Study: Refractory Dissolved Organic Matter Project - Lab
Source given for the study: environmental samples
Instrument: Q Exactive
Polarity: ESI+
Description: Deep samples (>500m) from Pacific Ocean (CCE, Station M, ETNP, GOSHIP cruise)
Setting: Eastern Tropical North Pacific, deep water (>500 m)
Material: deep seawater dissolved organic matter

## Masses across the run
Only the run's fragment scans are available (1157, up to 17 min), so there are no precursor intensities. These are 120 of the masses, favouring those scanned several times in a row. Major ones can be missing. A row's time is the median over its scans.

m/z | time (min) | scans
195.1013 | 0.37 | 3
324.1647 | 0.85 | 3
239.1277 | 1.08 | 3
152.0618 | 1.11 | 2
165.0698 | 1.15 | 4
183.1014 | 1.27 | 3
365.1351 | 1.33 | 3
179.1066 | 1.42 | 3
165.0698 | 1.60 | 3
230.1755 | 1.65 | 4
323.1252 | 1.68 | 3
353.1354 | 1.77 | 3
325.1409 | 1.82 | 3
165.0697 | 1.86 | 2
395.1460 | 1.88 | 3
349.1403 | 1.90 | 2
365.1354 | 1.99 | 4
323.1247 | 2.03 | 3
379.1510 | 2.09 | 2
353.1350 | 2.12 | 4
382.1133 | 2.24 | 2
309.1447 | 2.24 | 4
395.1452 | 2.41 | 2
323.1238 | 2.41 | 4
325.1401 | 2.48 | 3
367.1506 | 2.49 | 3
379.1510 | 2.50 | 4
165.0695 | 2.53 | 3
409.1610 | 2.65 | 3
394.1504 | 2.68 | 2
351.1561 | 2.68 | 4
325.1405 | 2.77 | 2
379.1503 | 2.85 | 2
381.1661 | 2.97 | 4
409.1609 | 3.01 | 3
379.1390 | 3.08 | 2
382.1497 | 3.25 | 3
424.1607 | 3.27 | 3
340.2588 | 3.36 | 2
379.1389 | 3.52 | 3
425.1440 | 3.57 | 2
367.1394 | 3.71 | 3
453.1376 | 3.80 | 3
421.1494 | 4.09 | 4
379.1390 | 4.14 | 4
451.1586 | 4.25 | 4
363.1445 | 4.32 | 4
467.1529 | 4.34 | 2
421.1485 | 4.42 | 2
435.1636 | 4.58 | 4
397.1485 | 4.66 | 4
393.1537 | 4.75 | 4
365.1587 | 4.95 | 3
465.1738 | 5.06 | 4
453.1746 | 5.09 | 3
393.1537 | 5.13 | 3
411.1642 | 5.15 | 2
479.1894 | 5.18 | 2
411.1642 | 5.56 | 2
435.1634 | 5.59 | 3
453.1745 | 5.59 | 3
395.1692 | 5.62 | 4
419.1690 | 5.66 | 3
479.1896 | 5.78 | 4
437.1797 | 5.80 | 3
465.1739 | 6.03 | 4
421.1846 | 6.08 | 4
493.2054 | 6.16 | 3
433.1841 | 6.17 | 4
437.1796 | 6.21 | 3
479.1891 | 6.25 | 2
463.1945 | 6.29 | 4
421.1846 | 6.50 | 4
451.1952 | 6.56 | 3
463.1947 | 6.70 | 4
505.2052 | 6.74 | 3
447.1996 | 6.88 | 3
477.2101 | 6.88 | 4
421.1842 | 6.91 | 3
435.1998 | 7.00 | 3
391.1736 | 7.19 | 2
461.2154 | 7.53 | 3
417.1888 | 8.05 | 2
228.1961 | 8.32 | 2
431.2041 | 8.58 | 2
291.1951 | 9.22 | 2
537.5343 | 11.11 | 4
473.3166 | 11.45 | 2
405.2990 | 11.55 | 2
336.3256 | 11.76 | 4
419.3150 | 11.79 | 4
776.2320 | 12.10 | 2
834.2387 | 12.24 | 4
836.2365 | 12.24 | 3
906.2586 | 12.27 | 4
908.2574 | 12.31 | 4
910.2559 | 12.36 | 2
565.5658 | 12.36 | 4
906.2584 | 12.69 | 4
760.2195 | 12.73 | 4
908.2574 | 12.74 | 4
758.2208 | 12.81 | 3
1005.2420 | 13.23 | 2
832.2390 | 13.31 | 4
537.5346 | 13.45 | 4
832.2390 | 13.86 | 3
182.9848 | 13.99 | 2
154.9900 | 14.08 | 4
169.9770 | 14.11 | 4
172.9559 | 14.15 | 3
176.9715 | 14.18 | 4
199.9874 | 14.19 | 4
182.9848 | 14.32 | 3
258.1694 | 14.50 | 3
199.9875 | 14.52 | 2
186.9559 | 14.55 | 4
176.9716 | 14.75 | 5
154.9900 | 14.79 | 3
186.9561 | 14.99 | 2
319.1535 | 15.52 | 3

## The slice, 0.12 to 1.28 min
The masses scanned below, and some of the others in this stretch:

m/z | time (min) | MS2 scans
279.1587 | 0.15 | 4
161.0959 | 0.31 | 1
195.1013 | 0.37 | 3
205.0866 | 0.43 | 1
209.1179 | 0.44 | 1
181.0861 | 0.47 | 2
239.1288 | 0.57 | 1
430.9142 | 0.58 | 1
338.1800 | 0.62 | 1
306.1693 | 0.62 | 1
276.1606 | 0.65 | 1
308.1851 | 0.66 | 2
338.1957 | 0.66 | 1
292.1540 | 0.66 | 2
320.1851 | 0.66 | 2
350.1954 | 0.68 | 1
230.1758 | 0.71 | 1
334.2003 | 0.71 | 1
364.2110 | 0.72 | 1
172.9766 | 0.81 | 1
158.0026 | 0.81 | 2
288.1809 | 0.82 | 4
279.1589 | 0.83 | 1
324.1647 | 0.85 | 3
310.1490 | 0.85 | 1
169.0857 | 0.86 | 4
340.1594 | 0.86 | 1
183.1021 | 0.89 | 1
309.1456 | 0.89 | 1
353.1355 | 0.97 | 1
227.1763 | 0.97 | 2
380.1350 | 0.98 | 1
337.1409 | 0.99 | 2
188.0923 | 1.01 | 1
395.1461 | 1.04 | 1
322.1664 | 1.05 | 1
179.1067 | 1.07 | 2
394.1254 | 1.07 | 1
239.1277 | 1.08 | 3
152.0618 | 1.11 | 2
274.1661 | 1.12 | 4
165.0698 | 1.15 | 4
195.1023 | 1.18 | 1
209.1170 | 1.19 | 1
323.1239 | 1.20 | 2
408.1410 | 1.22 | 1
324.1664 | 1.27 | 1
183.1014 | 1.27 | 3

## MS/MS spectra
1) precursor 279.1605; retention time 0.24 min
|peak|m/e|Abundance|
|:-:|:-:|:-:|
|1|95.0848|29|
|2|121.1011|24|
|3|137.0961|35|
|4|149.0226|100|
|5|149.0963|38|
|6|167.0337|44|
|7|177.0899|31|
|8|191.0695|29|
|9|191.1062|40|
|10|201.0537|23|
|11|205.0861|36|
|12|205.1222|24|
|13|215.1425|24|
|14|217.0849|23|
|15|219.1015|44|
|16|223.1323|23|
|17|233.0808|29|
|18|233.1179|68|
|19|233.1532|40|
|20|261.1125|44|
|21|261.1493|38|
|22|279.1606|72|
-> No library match. Formula: undetermined. Losses from the precursor: H2O to 261.1493, C2H6O to 233.1179. Low-mass fragments fit 137.0961 C9H13O+, 121.1011 C9H13+, 95.0848 C7H11+.

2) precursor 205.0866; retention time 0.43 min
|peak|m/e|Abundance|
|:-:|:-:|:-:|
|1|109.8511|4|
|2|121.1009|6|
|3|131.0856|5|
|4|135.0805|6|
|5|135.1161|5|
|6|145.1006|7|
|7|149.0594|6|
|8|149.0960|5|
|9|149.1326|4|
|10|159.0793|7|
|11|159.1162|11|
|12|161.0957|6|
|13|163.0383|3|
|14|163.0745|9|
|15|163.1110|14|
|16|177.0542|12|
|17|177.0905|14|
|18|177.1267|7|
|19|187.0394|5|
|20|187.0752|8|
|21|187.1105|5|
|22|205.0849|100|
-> Best ion formula, uncertain: C12H13O3+. This scan alone may not settle the call.
Peak formulas, by exact mass:
121.1009 C9H13+ (loss of C3O3)
131.0856 C10H11+ (loss of C2H2O3)
135.0805 C9H11O+ (loss of C3H2O2)
149.0594 C9H9O2+ (loss of C3H4O)
149.0960 C10H13O+ (loss of C2O2)
159.0793 C11H11O+ (loss of CH2O2)
161.0957 C11H13O+ (loss of CO2)
163.0383 C9H7O3+ (loss of C3H6)
163.0745 C10H11O2+ (loss of C2H2O)
177.0542 C10H9O3+ (loss of C2H4)
177.0905 C11H13O2+ (loss of CO)
187.0752 C12H11O2+ (loss of H2O)
205.0849 C12H13O3+ precursor

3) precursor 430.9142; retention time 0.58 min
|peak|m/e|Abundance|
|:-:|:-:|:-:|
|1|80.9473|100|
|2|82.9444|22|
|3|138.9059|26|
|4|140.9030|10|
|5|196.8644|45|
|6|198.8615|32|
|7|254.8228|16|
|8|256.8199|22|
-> Likely salt cluster ion.

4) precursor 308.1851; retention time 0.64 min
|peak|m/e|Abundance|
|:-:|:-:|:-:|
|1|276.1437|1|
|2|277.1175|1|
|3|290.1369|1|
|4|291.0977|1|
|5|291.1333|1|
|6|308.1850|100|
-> Best ion formula, uncertain: C17H26NO4+. This scan alone may not settle the call.

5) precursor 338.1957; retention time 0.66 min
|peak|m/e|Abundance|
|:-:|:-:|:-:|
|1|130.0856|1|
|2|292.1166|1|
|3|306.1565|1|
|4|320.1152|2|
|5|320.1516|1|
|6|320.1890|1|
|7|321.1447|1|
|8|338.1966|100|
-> Best ion formula, uncertain: C18H28NO5+. This ion alone may not settle the call.

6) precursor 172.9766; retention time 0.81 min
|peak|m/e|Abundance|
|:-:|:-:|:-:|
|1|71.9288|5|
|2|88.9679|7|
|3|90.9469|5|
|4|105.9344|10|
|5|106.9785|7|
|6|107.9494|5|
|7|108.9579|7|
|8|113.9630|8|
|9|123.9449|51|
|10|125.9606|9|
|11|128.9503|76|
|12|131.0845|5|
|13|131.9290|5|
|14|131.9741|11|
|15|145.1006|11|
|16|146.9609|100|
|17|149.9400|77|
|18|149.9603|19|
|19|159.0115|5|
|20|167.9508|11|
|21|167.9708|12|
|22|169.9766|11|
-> Likely inorganic or metal-containing ion.

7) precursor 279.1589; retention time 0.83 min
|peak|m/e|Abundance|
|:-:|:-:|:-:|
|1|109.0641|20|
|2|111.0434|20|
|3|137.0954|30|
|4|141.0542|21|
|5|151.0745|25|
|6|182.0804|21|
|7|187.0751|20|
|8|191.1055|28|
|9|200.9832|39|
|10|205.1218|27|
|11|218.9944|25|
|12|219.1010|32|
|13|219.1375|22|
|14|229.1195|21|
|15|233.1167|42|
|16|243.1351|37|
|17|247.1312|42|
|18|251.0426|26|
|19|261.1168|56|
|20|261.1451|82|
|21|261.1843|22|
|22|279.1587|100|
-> The ion is C16H23O4+.

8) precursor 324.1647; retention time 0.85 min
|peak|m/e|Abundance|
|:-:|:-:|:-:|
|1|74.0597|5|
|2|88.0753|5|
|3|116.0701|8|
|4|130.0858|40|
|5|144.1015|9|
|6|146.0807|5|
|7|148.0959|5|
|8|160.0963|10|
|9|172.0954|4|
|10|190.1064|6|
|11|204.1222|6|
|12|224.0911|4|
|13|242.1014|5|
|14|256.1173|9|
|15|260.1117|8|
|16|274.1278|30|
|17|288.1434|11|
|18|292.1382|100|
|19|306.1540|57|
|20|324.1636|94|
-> The ion is C13H26NO8+. Likely class: Organooxygen compounds.
Peak formulas, by exact mass:
74.0597 C3H8NO+
88.0753 C4H10NO+
116.0701 C5H10NO2+
130.0858 C6H12NO2+ (loss of C7H14O6)
144.1015 C7H14NO2+ (loss of C6H12O6)
146.0807 C6H12NO3+ (loss of C7H14O5)
148.0959 C6H14NO3+ (loss of C7H12O5)
160.0963 C7H14NO3+ (loss of C6H12O5)
172.0954 C8H14NO3+ (loss of C5H12O5)
190.1064 C8H16NO4+ (loss of C5H10O4)
204.1222 C9H18NO4+ (loss of C4H8O4)
224.0911 C11H14NO4+
242.1014 C11H16NO5+
256.1173 C12H18NO5+
260.1117 C11H18NO6+
274.1278 C12H20NO6+
288.1434 C13H22NO6+ (loss of 2 H2O)
292.1382 C12H22NO7+ (loss of CH4O)
306.1540 C13H24NO7+ (loss of H2O)
324.1636 C13H26NO8+ precursor

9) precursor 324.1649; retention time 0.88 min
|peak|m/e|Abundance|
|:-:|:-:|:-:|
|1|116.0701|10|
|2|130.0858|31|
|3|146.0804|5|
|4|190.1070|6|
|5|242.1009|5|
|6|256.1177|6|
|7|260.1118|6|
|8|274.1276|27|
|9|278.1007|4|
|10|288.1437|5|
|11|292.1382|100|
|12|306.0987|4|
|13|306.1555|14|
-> Likely formula C13H25NO8 ([M+H]+, ion C13H26NO8+). Likely class: Organooxygen compounds.
Peak formulas, by exact mass:
116.0701 C5H10NO2+
130.0858 C6H12NO2+ (loss of C7H14O6)
146.0804 C6H12NO3+ (loss of C7H14O5)
190.1070 C8H16NO4+ (loss of C5H10O4)
242.1009 C11H16NO5+
256.1177 C12H18NO5+
260.1118 C11H18NO6+
274.1276 C12H20NO6+
288.1437 C13H22NO6+ (loss of 2 H2O)
292.1382 C12H22NO7+ (loss of CH4O)

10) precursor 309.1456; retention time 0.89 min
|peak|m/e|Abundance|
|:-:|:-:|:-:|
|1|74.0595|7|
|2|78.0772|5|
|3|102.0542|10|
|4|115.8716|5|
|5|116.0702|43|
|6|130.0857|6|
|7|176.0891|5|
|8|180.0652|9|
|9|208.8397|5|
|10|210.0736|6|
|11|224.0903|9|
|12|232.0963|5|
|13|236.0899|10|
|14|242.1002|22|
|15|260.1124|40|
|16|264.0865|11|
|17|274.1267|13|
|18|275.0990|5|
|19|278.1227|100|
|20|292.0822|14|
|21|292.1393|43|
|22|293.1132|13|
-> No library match. Formula: undetermined. Losses from the precursor: C2H7N to 264.0865. Low-mass fragments fit 130.0857 C6H12NO2+, 116.0702 C5H10NO2+, 102.0542 C4H8NO2+, 74.0595 C3H8NO+.

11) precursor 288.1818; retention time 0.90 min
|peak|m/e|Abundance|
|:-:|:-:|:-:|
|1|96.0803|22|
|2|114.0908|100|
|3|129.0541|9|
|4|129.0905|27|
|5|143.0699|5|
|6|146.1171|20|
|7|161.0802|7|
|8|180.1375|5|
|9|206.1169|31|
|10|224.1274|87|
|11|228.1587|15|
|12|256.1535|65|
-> Likely formula C14H25NO5 ([M+H]+, ion C14H26NO5+). Likely class: Fatty Acyls.
Peak formulas, by exact mass:
96.0803 C6H10N+ (loss of C8H16O5)
114.0908 C6H12NO+ (loss of C8H14O4)
129.0541 C6H9O3+ (loss of C8H17NO2)
129.0905 C7H13O2+ (loss of C7H13NO3)
143.0699 C7H11O3+ (loss of C7H15NO2)
146.1171 C7H16NO2+ (loss of C7H10O3)
161.0802 C7H13O4+ (loss of C7H13NO)
180.1375 C11H18NO+ (loss of C3H8O4)
206.1169 C12H16NO2+
224.1274 C12H18NO3+
228.1587 C12H22NO3+ (loss of C2H4O2)
256.1535 C13H22NO4+ (loss of CH4O)
Ranked candidates for C14H25NO5 [M+H]+:
COC(=O)CCCCCNC(=O)CCCCCC(=O)O (in silico) (0.10)
COC(=O)CCCCCNC(=O)CCCCC(=O)OC (in silico) (0.05)
other (0.85)

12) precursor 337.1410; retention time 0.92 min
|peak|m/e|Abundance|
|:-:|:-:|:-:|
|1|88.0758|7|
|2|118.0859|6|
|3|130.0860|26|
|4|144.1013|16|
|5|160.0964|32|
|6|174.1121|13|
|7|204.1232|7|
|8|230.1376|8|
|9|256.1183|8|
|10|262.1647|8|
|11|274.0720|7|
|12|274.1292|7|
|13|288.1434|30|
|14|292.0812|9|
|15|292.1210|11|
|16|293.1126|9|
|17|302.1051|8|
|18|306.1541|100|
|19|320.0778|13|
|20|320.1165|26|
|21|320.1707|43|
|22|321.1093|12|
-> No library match. Formula: undetermined. Low-mass fragments fit 174.1121 C8H16NO3+, 160.0964 C7H14NO3+, 144.1013 C7H14NO2+, 130.0860 C6H12NO2+, 118.0859 C5H12NO2+, 88.0758 C4H10NO+.

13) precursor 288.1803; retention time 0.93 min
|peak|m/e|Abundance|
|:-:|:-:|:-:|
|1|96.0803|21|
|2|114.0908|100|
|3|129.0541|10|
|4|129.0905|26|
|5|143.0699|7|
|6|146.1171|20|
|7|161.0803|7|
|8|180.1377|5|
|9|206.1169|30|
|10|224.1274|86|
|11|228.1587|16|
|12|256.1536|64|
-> The ion is C14H26NO5+. Likely class: Fatty Acyls.
Peak formulas, by exact mass:
96.0803 C6H10N+ (loss of C8H16O5)
114.0908 C6H12NO+ (loss of C8H14O4)
129.0541 C6H9O3+ (loss of C8H17NO2)
129.0905 C7H13O2+ (loss of C7H13NO3)
143.0699 C7H11O3+ (loss of C7H15NO2)
146.1171 C7H16NO2+ (loss of C7H10O3)
161.0803 C7H13O4+ (loss of C7H13NO)
180.1377 C11H18NO+ (loss of C3H8O4)
206.1169 C12H16NO2+
224.1274 C12H18NO3+
228.1587 C12H22NO3+ (loss of C2H4O2)
256.1536 C13H22NO4+ (loss of CH4O)

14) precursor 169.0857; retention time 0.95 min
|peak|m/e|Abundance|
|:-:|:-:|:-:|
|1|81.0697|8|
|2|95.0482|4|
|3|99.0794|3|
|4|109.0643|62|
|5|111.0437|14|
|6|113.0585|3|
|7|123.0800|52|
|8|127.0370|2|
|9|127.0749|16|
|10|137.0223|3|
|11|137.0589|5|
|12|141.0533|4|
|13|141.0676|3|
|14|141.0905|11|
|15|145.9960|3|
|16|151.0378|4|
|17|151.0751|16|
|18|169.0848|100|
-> Likely formula C9H12O3 ([M+H]+, ion C9H13O3+).
Peak formulas, by exact mass:
81.0697 C6H9+ (loss of C3H4O3)
95.0482 C6H7O+ (loss of C3H6O2)
99.0794 C6H11O+ (loss of C3H2O2)
109.0643 C7H9O+ (loss of C2H4O2)
111.0437 C6H7O2+ (loss of C3H6O)
113.0585 C6H9O2+ (loss of C3H4O)
123.0800 C8H11O+ (loss of CH2O2)
127.0749 C7H11O2+ (loss of C2H2O)
137.0589 C8H9O2+ (loss of CH4O)
141.0533 C7H9O3+ (loss of C2H4)
141.0905 C8H13O2+ (loss of CO)
151.0751 C9H11O2+ (loss of H2O)
169.0848 C9H13O3+ precursor
Ranked candidates for C9H12O3 [M+H]+:
3-methyl-2-(3-oxobutyl)-2H-furan-5-one, CC(=O)CCC1OC(=O)C=C1C (0.11)
3,5-dimethyl-5-(2-oxopropyl)furan-2-one, CC(=O)CC1(C)C=C(C)C(=O)O1 (0.04)
8-oxaspiro[4.5]decane-7,9-dione, O=C1CC2(CCCC2)CC(=O)O1 (0.03)
other (0.82)

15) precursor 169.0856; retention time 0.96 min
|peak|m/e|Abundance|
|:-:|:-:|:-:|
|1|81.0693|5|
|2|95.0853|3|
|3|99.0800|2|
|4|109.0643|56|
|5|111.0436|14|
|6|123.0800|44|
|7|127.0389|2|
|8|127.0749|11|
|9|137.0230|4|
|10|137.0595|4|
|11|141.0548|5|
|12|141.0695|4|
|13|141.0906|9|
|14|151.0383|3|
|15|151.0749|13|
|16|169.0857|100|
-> Likely formula C9H12O3 ([M+H]+, ion C9H13O3+).
Peak formulas, by exact mass:
81.0693 C6H9+ (loss of C3H4O3)
95.0853 C7H11+ (loss of C2H2O3)
99.0800 C6H11O+ (loss of C3H2O2)
109.0643 C7H9O+ (loss of C2H4O2)
111.0436 C6H7O2+ (loss of C3H6O)
123.0800 C8H11O+ (loss of CH2O2)
127.0389 C6H7O3+ (loss of C3H6)
127.0749 C7H11O2+ (loss of C2H2O)
137.0595 C8H9O2+ (loss of CH4O)
141.0548 C7H9O3+ (loss of C2H4)
141.0906 C8H13O2+ (loss of CO)
151.0749 C9H11O2+ (loss of H2O)
169.0857 C9H13O3+ precursor
Ranked candidates for C9H12O3 [M+H]+:
3-methyl-2-(3-oxobutyl)-2H-furan-5-one, CC(=O)CCC1OC(=O)C=C1C (0.11)
3,5-dimethyl-5-(2-oxopropyl)furan-2-one, CC(=O)CC1(C)C=C(C)C(=O)O1 (0.04)
8-oxaspiro[4.5]decane-7,9-dione, O=C1CC2(CCCC2)CC(=O)O1 (0.03)
other (0.82)

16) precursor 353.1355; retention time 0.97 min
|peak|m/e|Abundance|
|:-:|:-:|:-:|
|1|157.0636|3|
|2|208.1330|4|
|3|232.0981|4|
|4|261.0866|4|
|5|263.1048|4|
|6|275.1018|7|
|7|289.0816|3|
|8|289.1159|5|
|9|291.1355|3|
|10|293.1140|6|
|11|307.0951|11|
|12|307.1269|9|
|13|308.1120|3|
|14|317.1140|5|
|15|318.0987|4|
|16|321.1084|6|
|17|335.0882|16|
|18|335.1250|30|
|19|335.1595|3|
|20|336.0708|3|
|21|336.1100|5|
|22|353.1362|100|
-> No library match. Formula: undetermined. Losses from the precursor: H2O to 335.1250, CH4O to 321.1084, 2 H2O to 317.1140, C2H4O2 to 293.1140.

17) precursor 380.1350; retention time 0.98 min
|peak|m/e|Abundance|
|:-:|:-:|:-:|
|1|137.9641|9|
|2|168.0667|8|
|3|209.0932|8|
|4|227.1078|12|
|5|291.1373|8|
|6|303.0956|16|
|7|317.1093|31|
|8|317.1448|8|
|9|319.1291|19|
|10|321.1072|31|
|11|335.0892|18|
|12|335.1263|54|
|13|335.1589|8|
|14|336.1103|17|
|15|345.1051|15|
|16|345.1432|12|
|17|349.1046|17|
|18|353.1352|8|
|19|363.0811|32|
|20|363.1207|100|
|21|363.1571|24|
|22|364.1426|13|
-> Likely metal adduct ion.

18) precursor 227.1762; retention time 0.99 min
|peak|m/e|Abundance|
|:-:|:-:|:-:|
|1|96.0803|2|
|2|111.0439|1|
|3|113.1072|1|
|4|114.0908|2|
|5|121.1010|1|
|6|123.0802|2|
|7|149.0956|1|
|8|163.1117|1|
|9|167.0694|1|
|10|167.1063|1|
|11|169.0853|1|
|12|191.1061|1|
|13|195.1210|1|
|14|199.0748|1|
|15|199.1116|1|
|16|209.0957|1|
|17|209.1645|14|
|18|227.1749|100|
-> Likely formula C12H22N2O2 ([M+H]+, ion C12H23N2O2+).
Peak formulas, by exact mass:
96.0803 C6H10N+ (loss of C6H13NO2)
111.0439 C6H7O2+ (loss of C6H16N2)
113.1072 C6H13N2+ (loss of C6H10O2)
114.0908 C6H12NO+ (loss of C6H11NO)
121.1010 C9H13+ (loss of C3H10N2O2)
123.0802 C8H11O+ (loss of C4H12N2O)
149.0956 C10H13O+
163.1117 C11H15O+
167.1063 C10H15O2+ (loss of C2H8N2)
209.1645 C12H21N2O+ (loss of H2O)
227.1749 C12H23N2O2+ precursor

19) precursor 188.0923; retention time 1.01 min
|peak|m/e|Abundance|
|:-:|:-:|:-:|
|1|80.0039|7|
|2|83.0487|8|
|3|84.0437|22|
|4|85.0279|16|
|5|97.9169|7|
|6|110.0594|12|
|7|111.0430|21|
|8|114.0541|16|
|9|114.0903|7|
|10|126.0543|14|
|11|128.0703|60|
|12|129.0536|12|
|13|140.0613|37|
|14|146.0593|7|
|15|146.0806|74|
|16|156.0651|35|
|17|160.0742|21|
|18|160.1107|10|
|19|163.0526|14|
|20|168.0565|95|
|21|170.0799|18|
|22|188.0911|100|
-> The ion is C8H14NO4+.
Peak formulas, by exact mass:
83.0487 C5H7O+ (loss of C3H7NO3)
84.0437 C4H6NO+ (loss of C4H8O3)
85.0279 C4H5O2+ (loss of C4H9NO2)
110.0594 C6H8NO+ (loss of C2H6O3)
111.0430 C6H7O2+ (loss of C2H7NO2)
114.0541 C5H8NO2+ (loss of C3H6O2)
114.0903 C6H12NO+ (loss of C2H2O3)
126.0543 C6H8NO2+ (loss of C2H6O2)
128.0703 C6H10NO2+ (loss of C2H4O2)
129.0536 C6H9O3+ (loss of C2H5NO)
146.0806 C6H12NO3+ (loss of C2H2O)
156.0651 C7H10NO3+ (loss of CH4O)
170.0799 C8H12NO3+ (loss of H2O)
188.0911 C8H14NO4+ precursor

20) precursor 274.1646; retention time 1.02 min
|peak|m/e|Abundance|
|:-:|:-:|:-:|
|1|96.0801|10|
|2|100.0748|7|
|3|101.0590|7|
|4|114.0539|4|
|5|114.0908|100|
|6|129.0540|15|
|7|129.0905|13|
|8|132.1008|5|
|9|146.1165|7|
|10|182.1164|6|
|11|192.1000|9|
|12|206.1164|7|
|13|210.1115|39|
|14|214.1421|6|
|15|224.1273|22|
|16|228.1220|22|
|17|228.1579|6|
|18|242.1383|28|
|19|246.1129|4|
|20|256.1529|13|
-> [M+H]+ of C13H23NO5; a weak lead is 6-[(6-methoxy-6-oxohexyl)amino]-6-oxohexanoic acid, COC(=O)CCCCCNC(=O)CCCCC(=O)O or something close to it. Likely class: Fatty Acyls.
Peak formulas, by exact mass:
96.0801 C6H10N+ (loss of C7H14O5)
100.0748 C5H10NO+ (loss of C8H14O4)
101.0590 C5H9O2+ (loss of C8H15NO3)
114.0539 C5H8NO2+ (loss of C8H16O3)
114.0908 C6H12NO+ (loss of C7H12O4)
129.0540 C6H9O3+ (loss of C7H15NO2)
129.0905 C7H13O2+ (loss of C6H11NO3)
132.1008 C6H14NO2+ (loss of C7H10O3)
146.1165 C7H16NO2+ (loss of C6H8O3)
182.1164 C10H16NO2+ (loss of C3H8O3)
206.1164 C12H16NO2+
210.1115 C11H16NO3+
214.1421 C11H20NO3+ (loss of C2H4O2)
224.1273 C12H18NO3+
228.1220 C11H18NO4+ (loss of C2H6O)
228.1579 C12H22NO3+ (loss of CH2O2)
242.1383 C12H20NO4+ (loss of CH4O)
256.1529 C13H22NO4+ (loss of H2O)
Ranked candidates for C13H23NO5 [M+H]+:
6-[(6-methoxy-6-oxohexyl)amino]-6-oxohexanoic acid, COC(=O)CCCCCNC(=O)CCCCC(=O)O (0.17)
O=C(O)CCCCCNC(=O)CCCCCC(=O)O (in silico) (0.04)
other (0.79)

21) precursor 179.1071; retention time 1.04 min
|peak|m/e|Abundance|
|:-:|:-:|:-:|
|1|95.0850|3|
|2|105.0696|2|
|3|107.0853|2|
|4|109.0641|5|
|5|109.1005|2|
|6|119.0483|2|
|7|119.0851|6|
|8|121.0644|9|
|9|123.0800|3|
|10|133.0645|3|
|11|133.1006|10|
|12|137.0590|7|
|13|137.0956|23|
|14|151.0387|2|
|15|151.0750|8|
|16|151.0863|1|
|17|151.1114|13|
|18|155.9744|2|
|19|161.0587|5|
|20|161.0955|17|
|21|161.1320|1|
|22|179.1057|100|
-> The ion is C11H15O2+.
Peak formulas, by exact mass:
95.0850 C7H11+ (loss of C4H4O2)
105.0696 C8H9+ (loss of C3H6O2)
107.0853 C8H11+ (loss of C3H4O2)
109.0641 C7H9O+ (loss of C4H6O)
109.1005 C8H13+ (loss of C3H2O2)
119.0483 C8H7O+ (loss of C3H8O)
119.0851 C9H11+ (loss of C2H4O2)
121.0644 C8H9O+ (loss of C3H6O)
123.0800 C8H11O+ (loss of C3H4O)
133.0645 C9H9O+ (loss of C2H6O)
133.1006 C10H13+ (loss of CH2O2)
137.0590 C8H9O2+ (loss of C3H6)
137.0956 C9H13O+ (loss of C2H2O)
151.0750 C9H11O2+ (loss of C2H4)
151.1114 C10H15O+ (loss of CO)
161.0955 C11H13O+ (loss of H2O)
179.1057 C11H15O2+ precursor
Ranked candidates for C11H16O3 [M+H-H2O]+:
Loliolide, CC1(C)CC(O)CC2(C)OC(=O)C=C12 (0.12)
other (0.88)

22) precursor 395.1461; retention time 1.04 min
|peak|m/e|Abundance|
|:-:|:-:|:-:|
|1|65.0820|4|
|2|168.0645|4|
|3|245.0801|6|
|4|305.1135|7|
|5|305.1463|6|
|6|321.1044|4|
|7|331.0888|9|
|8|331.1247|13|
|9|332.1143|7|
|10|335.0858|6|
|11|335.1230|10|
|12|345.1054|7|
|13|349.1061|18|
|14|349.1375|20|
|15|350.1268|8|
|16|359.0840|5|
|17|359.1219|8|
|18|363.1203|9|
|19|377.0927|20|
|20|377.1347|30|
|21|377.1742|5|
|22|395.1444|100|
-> Likely metal adduct ion.

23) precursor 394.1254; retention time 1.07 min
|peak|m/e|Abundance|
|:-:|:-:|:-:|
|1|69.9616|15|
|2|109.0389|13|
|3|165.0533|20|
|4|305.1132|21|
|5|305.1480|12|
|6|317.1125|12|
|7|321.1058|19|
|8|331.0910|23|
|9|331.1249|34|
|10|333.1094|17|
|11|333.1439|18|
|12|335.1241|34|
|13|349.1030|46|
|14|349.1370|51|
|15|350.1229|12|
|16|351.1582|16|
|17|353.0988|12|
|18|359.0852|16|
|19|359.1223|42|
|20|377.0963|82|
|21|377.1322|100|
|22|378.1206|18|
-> Best ion formula, uncertain: C20H21NNaO6+. Some main peaks are unassigned, so the spectrum may be mixed.

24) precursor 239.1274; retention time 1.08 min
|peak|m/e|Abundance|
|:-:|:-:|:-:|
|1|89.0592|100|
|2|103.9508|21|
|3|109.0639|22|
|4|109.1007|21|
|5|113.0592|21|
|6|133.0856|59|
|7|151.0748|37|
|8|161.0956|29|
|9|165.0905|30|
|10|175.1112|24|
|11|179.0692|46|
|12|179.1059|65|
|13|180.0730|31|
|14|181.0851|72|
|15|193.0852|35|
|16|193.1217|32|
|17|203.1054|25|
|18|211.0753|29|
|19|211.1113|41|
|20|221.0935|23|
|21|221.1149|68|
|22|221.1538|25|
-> Likely formula C13H18O4 ([M+H]+, ion C13H19O4+).
Peak formulas, by exact mass:
89.0592 C4H9O2+ (loss of C9H10O2)
109.0639 C7H9O+ (loss of C6H10O3)
109.1007 C8H13+ (loss of C5H6O4)
113.0592 C6H9O2+ (loss of C7H10O2)
133.0856 C6H13O3+ (loss of C7H6O)
151.0748 C9H11O2+ (loss of C4H8O2)
161.0956 C11H13O+ (loss of C2H6O3)
165.0905 C10H13O2+ (loss of C3H6O2)
175.1112 C12H15O+ (loss of CH2O2 + H2O)
179.0692 C10H11O3+ (loss of C3H8O)
179.1059 C11H15O2+ (loss of C2H4O2)
181.0851 C10H13O3+ (loss of C3H6O)
193.0852 C11H13O3+ (loss of C2H6O)
193.1217 C12H17O2+ (loss of CH2O2)
203.1054 C13H15O2+ (loss of 2 H2O)

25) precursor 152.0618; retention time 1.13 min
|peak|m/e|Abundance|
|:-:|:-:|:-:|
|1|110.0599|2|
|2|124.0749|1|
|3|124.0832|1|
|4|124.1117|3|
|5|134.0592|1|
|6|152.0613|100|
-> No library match. Formula: undetermined.

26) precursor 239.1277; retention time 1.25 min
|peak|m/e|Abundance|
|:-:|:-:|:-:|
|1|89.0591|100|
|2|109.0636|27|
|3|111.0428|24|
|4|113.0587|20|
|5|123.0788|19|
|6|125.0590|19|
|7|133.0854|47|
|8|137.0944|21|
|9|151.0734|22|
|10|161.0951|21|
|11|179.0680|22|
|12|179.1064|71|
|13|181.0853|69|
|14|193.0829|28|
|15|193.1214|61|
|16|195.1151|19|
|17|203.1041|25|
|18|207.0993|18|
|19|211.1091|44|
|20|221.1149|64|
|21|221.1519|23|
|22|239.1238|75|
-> Likely formula C13H18O4 ([M+H]+, ion C13H19O4+).
Peak formulas, by exact mass:
89.0591 C4H9O2+ (loss of C9H10O2)
109.0636 C7H9O+ (loss of C6H10O3)
111.0428 C6H7O2+ (loss of C7H12O2)
113.0587 C6H9O2+ (loss of C7H10O2)
125.0590 C7H9O2+ (loss of C6H10O2)
133.0854 C6H13O3+ (loss of C7H6O)
161.0951 C11H13O+ (loss of C2H6O3)
179.1064 C11H15O2+ (loss of C2H4O2)
181.0853 C10H13O3+ (loss of C3H6O)
193.1214 C12H17O2+ (loss of CH2O2)

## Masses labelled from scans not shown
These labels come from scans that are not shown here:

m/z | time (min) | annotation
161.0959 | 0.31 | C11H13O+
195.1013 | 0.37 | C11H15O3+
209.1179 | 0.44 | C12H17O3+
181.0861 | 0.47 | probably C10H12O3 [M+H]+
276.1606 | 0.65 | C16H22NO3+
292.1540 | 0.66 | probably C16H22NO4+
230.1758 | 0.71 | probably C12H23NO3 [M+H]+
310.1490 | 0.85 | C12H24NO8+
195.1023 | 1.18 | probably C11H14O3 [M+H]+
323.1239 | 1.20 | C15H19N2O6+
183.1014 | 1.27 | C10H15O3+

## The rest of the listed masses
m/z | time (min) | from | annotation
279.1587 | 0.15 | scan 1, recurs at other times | unknown (perhaps background, or a peak's tail)
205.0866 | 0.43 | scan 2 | tentatively C12H13O3+
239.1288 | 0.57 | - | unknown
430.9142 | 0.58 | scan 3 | probably a salt cluster ion
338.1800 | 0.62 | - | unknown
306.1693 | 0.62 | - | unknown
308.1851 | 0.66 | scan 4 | tentatively C17H26NO4+
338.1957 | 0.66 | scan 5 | tentatively C18H28NO5+
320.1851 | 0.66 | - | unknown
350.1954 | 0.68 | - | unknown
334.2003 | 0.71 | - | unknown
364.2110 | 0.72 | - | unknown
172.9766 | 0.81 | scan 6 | probably an inorganic or metal-containing ion
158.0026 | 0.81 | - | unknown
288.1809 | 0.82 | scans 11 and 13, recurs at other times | probably C14H25NO5 [M+H]+ (perhaps background, or a peak's tail)
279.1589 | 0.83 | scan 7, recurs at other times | probably C16H23O4+ (perhaps background, or a peak's tail)
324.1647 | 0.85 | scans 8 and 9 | probably C13H25NO8 [M+H]+
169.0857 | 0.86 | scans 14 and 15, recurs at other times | probably C9H12O3 [M+H]+ (perhaps background, or a peak's tail)
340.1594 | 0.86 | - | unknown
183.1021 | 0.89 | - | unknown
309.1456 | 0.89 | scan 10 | unknown
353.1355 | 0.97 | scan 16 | unknown
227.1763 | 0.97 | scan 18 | probably C12H22N2O2 [M+H]+
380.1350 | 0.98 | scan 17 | probably a metal adduct ion
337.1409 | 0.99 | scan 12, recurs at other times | unknown (perhaps background, or a peak's tail)
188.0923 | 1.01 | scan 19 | C8H14NO4+
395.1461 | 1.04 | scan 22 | probably a metal adduct ion
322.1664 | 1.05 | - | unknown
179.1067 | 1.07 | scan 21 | C11H15O2+
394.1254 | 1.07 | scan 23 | tentatively C20H21NNaO6+ (the spectrum may be mixed)
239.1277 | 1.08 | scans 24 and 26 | probably C13H18O4 [M+H]+
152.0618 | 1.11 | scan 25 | unknown
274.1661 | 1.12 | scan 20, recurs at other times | tentatively 6-[(6-methoxy-6-oxohexyl)amino]-6-oxohexanoic acid or an isomer, C13H23NO5 [M+H]+, usually a lab contaminant (perhaps background, or a peak's tail)
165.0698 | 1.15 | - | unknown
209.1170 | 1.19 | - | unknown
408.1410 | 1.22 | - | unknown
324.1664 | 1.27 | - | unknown